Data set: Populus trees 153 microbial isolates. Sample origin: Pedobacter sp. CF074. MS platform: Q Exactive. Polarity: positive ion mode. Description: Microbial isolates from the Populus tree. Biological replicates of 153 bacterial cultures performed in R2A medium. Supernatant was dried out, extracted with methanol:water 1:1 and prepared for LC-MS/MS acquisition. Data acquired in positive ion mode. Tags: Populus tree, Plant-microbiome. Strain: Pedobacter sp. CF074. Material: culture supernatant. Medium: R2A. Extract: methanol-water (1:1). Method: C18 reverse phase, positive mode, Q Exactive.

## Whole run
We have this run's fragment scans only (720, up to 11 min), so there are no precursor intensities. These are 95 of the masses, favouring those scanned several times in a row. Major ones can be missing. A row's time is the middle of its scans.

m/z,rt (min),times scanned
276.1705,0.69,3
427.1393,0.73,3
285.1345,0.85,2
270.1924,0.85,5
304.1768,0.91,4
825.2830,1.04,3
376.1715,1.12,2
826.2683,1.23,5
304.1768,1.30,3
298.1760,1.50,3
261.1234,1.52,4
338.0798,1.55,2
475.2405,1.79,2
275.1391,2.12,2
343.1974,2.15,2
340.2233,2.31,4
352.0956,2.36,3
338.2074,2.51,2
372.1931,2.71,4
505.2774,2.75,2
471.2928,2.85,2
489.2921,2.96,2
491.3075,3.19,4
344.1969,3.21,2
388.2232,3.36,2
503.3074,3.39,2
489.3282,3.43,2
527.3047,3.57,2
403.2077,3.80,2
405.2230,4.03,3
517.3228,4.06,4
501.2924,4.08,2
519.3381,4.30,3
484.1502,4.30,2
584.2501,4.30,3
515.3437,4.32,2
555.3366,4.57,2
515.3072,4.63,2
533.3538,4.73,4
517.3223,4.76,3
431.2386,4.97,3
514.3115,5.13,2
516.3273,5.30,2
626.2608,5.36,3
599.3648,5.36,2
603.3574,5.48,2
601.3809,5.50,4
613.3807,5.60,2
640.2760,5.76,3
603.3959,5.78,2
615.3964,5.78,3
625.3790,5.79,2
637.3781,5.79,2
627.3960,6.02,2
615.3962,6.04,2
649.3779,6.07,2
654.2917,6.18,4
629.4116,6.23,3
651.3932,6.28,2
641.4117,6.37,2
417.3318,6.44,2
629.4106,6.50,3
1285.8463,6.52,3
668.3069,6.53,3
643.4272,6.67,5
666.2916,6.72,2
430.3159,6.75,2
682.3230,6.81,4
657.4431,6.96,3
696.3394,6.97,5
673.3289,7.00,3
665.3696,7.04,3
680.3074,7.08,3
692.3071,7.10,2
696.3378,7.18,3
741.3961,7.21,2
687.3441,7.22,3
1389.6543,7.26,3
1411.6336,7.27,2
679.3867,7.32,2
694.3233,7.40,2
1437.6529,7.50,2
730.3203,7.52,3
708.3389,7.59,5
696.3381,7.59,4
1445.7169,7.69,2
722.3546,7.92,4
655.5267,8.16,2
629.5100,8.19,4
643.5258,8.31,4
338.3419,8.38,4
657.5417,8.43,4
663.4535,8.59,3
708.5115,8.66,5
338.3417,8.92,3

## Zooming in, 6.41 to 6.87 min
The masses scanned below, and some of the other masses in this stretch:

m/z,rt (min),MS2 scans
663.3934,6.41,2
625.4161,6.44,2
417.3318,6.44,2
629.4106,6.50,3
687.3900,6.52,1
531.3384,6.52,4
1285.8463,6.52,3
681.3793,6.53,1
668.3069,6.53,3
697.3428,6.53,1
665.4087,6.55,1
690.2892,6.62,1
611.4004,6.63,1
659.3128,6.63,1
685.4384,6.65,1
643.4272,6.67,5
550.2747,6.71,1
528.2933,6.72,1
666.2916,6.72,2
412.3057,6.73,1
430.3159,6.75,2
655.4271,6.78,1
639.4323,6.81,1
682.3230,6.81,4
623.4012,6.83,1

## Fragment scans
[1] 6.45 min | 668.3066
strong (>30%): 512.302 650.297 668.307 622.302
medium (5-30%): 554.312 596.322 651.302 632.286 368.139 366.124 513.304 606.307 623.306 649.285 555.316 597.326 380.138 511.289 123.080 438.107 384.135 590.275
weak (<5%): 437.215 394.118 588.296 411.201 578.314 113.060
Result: Level 4: C36H44F2N3O5P | [M+H]+.
Peaks:
668.307 precursor
650.297 C36H43F2N3O4P+ (loss of H2O)
632.286 C36H41F2N3O3P+ (loss of 2 H2O)
622.302 C35H43F2N3O3P+ (loss of CH2O2)
578.314 C33H45N3O4P+ (loss of C3F2O)
438.107 C24H19F2NO3P+
123.080 C8H11O+

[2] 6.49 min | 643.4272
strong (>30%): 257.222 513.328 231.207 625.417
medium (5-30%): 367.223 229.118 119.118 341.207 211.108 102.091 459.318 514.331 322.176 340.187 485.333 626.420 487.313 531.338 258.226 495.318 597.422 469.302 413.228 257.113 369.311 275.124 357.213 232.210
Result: Ion C32H59N4O9+, likely [M+H]+ of C32H58N4O9; structure open. Class: Fatty Acyls.
Peaks:
625.417 C32H57N4O8+ (loss of H2O)
597.422 C31H57N4O7+ (loss of CH2O2)
531.338 C25H47N4O8+
513.328 C25H45N4O7+
495.318 C25H43N4O6+
487.313 C23H43N4O7+
485.333 C24H45N4O6+
469.302 C23H41N4O6+
459.318 C22H43N4O6+
413.228 C20H33N2O7+
369.311 C21H41N2O3+
367.223 C19H31N2O5+
341.207 C17H29N2O5+
340.187 C16H26N3O5+
322.176 C16H24N3O4+
275.124 C11H19N2O6+
257.222 C14H29N2O2+
257.113 C11H17N2O5+
231.207 C12H27N2O2+
229.118 C10H17N2O4+
211.108 C10H15N2O3+
119.118 C5H15N2O+
102.091 C5H12NO+

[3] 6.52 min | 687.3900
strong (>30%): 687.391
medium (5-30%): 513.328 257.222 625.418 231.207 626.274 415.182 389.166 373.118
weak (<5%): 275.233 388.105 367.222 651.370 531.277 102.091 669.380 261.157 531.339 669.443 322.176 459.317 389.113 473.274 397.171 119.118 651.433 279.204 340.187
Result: Mass differences fit H2O to 669.380, 2 H2O to 651.370. By mass alone: 119.118 C5H15N2O+, 102.091 C5H12NO+. Formula: undetermined. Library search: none.

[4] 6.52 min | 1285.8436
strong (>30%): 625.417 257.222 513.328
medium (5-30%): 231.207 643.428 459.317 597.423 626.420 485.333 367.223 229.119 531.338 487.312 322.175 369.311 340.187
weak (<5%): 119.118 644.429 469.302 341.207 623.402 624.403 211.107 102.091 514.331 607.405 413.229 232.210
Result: Tentative composition C64H117N8O18+. Another ion of the same compound would help confirm this. Some main peaks are unassigned, so the spectrum may be mixed.

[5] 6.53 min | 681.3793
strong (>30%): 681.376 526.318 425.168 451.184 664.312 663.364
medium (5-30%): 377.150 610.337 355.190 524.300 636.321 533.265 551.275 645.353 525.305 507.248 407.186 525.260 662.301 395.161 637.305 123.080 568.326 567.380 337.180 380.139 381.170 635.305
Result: Mass differences fit C2H7N to 636.321. By mass alone: 123.080 C8H11O+. Formula: undetermined. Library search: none.

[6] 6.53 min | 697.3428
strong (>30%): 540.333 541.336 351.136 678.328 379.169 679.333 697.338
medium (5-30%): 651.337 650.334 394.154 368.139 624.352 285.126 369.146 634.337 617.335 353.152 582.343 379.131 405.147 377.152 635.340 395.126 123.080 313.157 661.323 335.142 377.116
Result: Mass differences fit H2O to 679.333, 2 H2O to 661.323, CH2O2 to 651.337. By mass alone: 123.080 C8H11O+. Formula: undetermined. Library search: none.

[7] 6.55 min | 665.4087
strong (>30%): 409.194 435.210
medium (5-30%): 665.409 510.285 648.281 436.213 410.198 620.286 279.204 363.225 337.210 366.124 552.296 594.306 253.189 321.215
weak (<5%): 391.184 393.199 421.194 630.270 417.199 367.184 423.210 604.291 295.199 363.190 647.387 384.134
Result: Ion C32H58N4NaO9+, likely [M+Na]+ of C32H58N4O9; structure open. Class: Fatty Acyls. Another ion of the same compound would help confirm this.
Peaks:
665.409 precursor
279.204 C14H28N2NaO2+
253.189 C12H26N2NaO2+

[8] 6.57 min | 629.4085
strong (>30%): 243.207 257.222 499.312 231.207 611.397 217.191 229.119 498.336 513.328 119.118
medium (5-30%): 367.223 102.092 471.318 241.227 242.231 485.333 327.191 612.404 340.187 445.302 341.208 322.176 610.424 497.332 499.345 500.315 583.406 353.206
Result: Ion C31H57N4O9+, likely [M+H]+ of C31H56N4O9; structure open. Class: Fatty Acyls.
Peaks:
583.406 C30H55N4O7+ (loss of CH2O2)
513.328 C25H45N4O7+
499.312 C24H43N4O7+
497.332 C25H45N4O6+
485.333 C24H45N4O6+
471.318 C23H43N4O6+
445.302 C21H41N4O6+
367.223 C19H31N2O5+
353.206 C18H29N2O5+
341.208 C17H29N2O5+
340.187 C16H26N3O5+
327.191 C16H27N2O5+
322.176 C16H24N3O4+
257.222 C14H29N2O2+
243.207 C13H27N2O2+
241.227 C14H29N2O+
231.207 C12H27N2O2+
229.119 C10H17N2O4+
217.191 C11H25N2O2+
119.118 C5H15N2O+
102.092 C5H12NO+

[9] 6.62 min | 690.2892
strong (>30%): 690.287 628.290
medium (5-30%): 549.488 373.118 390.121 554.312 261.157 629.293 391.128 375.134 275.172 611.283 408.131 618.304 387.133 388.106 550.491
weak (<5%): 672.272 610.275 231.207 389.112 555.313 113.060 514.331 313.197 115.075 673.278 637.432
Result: By mass alone: 115.075 C6H11O2+, 113.060 C6H9O2+. Formula: undetermined. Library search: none.

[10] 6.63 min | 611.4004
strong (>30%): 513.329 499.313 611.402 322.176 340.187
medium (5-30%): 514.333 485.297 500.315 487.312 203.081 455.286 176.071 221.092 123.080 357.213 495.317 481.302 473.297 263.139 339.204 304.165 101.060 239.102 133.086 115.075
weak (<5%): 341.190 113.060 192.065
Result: Tentative composition C31H55N4O8+. Another ion of the same compound would help confirm this.
Peaks:
611.402 precursor
513.329 C25H45N4O7+ (loss of C6H10O)
499.313 C24H43N4O7+
495.317 C25H43N4O6+
487.312 C23H43N4O7+
485.297 C23H41N4O7+
481.302 C24H41N4O6+
473.297 C22H41N4O7+
455.286 C22H39N4O6+
357.213 C16H29N4O5+
340.187 C16H26N3O5+
339.204 C16H27N4O4+
322.176 C16H24N3O4+
304.165 C16H22N3O3+
263.139 C14H19N2O3+
239.102 C11H15N2O4+
221.092 C11H13N2O3+
203.081 C11H11N2O2+
192.065 C10H10NO3+
176.071 C10H10NO2+
123.080 C8H11O+
115.075 C6H11O2+
113.060 C6H9O2+
101.060 C5H9O2+

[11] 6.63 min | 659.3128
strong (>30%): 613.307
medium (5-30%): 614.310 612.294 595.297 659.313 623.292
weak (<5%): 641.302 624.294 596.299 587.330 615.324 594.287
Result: C28H42F3N8O7+ fits the precursor's mass; [M+H]+ of C28H41F3N8O7. Structure not assigned.
Peaks:
659.313 precursor
641.302 C28H40F3N8O6+ (loss of H2O)
623.292 C28H38F3N8O5+ (loss of 2 H2O)
613.307 C27H40F3N8O5+ (loss of CH2O2)
612.294 C27H40F2N7O7+ (loss of CH2FN)
595.297 C27H38F3N8O4+ (loss of CH2O2 + H2O)

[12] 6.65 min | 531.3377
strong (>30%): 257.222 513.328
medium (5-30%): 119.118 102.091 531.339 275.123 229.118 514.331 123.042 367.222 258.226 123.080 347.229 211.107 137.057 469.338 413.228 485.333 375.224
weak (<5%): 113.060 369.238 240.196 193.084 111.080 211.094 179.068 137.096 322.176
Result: Ion C25H47N4O8+, likely [M+H]+ of C25H46N4O8; structure open. Class: Fatty Acyls.
Peaks:
531.339 precursor
513.328 C25H45N4O7+ (loss of H2O)
485.333 C24H45N4O6+ (loss of CH2O2)
469.338 C24H45N4O5+ (loss of CH2O3)
413.228 C20H33N2O7+
375.224 C16H31N4O6+
369.238 C19H33N2O5+
367.222 C19H31N2O5+
347.229 C15H31N4O5+
275.123 C11H19N2O6+
257.222 C14H29N2O2+
240.196 C14H26NO2+
229.118 C10H17N2O4+
211.107 C10H15N2O3+
123.080 C8H11O+
119.118 C5H15N2O+
113.060 C6H9O2+
102.091 C5H12NO+

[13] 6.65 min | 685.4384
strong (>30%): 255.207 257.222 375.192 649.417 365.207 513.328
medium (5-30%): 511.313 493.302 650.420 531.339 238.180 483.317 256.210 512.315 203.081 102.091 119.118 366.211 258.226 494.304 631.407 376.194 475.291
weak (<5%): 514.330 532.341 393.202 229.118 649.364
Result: Ion C34H61N4O10+, likely [M+H]+ of C34H60N4O10; structure open.
Peaks:
649.417 C34H57N4O8+ (loss of 2 H2O)
631.407 C34H55N4O7+ (loss of 3 H2O)
531.339 C25H47N4O8+
513.328 C25H45N4O7+
511.313 C25H43N4O7+
475.291 C24H43O9+
393.202 C20H29N2O6+
375.192 C20H27N2O5+
365.207 C19H29N2O5+
257.222 C14H29N2O2+
255.207 C14H27N2O2+
238.180 C14H24NO2+
229.118 C10H17N2O4+
203.081 C11H11N2O2+
119.118 C5H15N2O+
102.091 C5H12NO+

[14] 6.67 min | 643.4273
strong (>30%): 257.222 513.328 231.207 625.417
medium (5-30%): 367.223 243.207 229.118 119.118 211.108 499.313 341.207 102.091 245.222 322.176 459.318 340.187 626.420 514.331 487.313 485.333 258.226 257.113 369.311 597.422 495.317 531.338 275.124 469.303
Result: Ion C32H59N4O9+, likely [M+H]+ of C32H58N4O9; structure open. Class: Fatty Acyls.
Peaks:
625.417 C32H57N4O8+ (loss of H2O)
597.422 C31H57N4O7+ (loss of CH2O2)
531.338 C25H47N4O8+
513.328 C25H45N4O7+
499.313 C24H43N4O7+
495.317 C25H43N4O6+
487.313 C23H43N4O7+
485.333 C24H45N4O6+
469.303 C23H41N4O6+
459.318 C22H43N4O6+
369.311 C21H41N2O3+
367.223 C19H31N2O5+
341.207 C17H29N2O5+
340.187 C16H26N3O5+
322.176 C16H24N3O4+
275.124 C11H19N2O6+
257.222 C14H29N2O2+
257.113 C11H17N2O5+
245.222 C13H29N2O2+
243.207 C13H27N2O2+
231.207 C12H27N2O2+
229.118 C10H17N2O4+
211.108 C10H15N2O3+
119.118 C5H15N2O+
102.091 C5H12NO+

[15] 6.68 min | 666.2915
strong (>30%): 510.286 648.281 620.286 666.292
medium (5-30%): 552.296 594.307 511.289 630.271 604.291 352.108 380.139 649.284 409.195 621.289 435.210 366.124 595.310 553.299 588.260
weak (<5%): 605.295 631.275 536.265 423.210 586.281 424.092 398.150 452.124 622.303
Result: Formula C36H42F2N3O5P ([M+H]+), rings plus double bonds: 17. No structure assigned.
Peaks:
666.292 precursor
648.281 C36H41F2N3O4P+ (loss of H2O)
630.271 C36H39F2N3O3P+ (loss of 2 H2O)
620.286 C35H41F2N3O3P+ (loss of CH2O2)
424.092 C23H17F2NO3P+
352.108 C22H14N3O2+

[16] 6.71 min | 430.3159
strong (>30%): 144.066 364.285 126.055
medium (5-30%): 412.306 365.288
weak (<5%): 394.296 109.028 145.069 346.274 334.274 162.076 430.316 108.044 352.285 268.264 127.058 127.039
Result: The ion is C23H44NO6+.
Peaks:
430.316 precursor
412.306 C23H42NO5+ (loss of H2O)
394.296 C23H40NO4+ (loss of 2 H2O)
364.285 C22H38NO3+
144.066 C6H10NO3+
126.055 C6H8NO2+

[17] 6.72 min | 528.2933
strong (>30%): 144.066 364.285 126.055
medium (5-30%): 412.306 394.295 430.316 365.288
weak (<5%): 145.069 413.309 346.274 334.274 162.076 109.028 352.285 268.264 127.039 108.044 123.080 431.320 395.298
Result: By mass alone: 144.066 C6H10NO3+, 126.055 C6H8NO2+. Formula: undetermined. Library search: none.

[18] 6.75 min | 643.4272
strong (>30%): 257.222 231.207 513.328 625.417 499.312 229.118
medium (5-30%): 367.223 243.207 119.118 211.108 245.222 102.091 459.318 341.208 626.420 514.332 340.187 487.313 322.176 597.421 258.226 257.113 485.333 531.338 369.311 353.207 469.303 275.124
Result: Ion C32H59N4O9+, likely [M+H]+ of C32H58N4O9; structure open. Class: Fatty Acyls.
Peaks:
625.417 C32H57N4O8+ (loss of H2O)
597.421 C31H57N4O7+ (loss of CH2O2)
531.338 C25H47N4O8+
513.328 C25H45N4O7+
499.312 C24H43N4O7+
487.313 C23H43N4O7+
485.333 C24H45N4O6+
469.303 C23H41N4O6+
459.318 C22H43N4O6+
369.311 C21H41N2O3+
367.223 C19H31N2O5+
353.207 C18H29N2O5+
341.208 C17H29N2O5+
340.187 C16H26N3O5+
322.176 C16H24N3O4+
275.124 C11H19N2O6+
257.222 C14H29N2O2+
257.113 C11H17N2O5+
245.222 C13H29N2O2+
243.207 C13H27N2O2+
231.207 C12H27N2O2+
229.118 C10H17N2O4+
211.108 C10H15N2O3+
119.118 C5H15N2O+
102.091 C5H12NO+

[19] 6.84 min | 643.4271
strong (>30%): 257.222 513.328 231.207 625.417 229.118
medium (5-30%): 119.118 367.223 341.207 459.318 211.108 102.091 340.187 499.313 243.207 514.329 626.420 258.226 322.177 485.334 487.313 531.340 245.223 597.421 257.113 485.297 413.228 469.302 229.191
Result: Ion C32H59N4O9+, likely [M+H]+ of C32H58N4O9; structure open. Class: Fatty Acyls.
Peaks:
625.417 C32H57N4O8+ (loss of H2O)
597.421 C31H57N4O7+ (loss of CH2O2)
531.340 C25H47N4O8+
513.328 C25H45N4O7+
499.313 C24H43N4O7+
487.313 C23H43N4O7+
485.334 C24H45N4O6+
485.297 C23H41N4O7+
469.302 C23H41N4O6+
459.318 C22H43N4O6+
413.228 C20H33N2O7+
367.223 C19H31N2O5+
341.207 C17H29N2O5+
340.187 C16H26N3O5+
322.177 C16H24N3O4+
257.222 C14H29N2O2+
257.113 C11H17N2O5+
245.223 C13H29N2O2+
243.207 C13H27N2O2+
231.207 C12H27N2O2+
229.191 C12H25N2O2+
229.118 C10H17N2O4+
211.108 C10H15N2O3+
119.118 C5H15N2O+
102.091 C5H12NO+

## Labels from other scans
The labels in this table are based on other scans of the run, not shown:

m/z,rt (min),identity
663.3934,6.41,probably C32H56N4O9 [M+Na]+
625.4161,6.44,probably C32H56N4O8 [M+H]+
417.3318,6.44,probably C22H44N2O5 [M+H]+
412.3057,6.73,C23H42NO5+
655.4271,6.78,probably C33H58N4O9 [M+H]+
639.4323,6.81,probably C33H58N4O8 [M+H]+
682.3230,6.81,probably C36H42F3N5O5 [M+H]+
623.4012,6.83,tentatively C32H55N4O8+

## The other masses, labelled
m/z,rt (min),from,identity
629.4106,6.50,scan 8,probably C31H56N4O9 [M+H]+
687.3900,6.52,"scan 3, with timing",probably [M+2Na-H]+ of the molecule that gives 665.4087 (C32H58N4O9)
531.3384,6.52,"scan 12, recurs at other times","probably C25H46N4O8 [M+H]+ (perhaps background, or a peak's tail)"
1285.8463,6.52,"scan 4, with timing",probably [2M+H]+ of the molecule that gives 665.4087 (C32H58N4O9)
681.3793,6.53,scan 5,not assigned
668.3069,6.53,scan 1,probably C36H44F2N3O5P [M+H]+
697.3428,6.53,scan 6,not assigned
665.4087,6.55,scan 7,probably C32H58N4O9 [M+Na]+
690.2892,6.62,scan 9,not assigned
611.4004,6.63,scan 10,tentatively C31H55N4O8+
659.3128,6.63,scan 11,probably C28H41F3N8O7 [M+H]+
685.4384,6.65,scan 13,probably C34H60N4O10 [M+H]+
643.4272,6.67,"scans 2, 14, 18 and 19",probably C32H58N4O9 [M+H]+
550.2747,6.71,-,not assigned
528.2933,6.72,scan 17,not assigned
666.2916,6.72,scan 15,probably C36H42F2N3O5P [M+H]+
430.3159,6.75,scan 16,C23H44NO6+

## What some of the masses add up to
- At 6.55 min, 3 masses probably come from one molecule, C32H58N4O9: 665.4087 [M+Na]+, 687.3900 [M+2Na-H]+ and 1285.8463 [2M+H]+.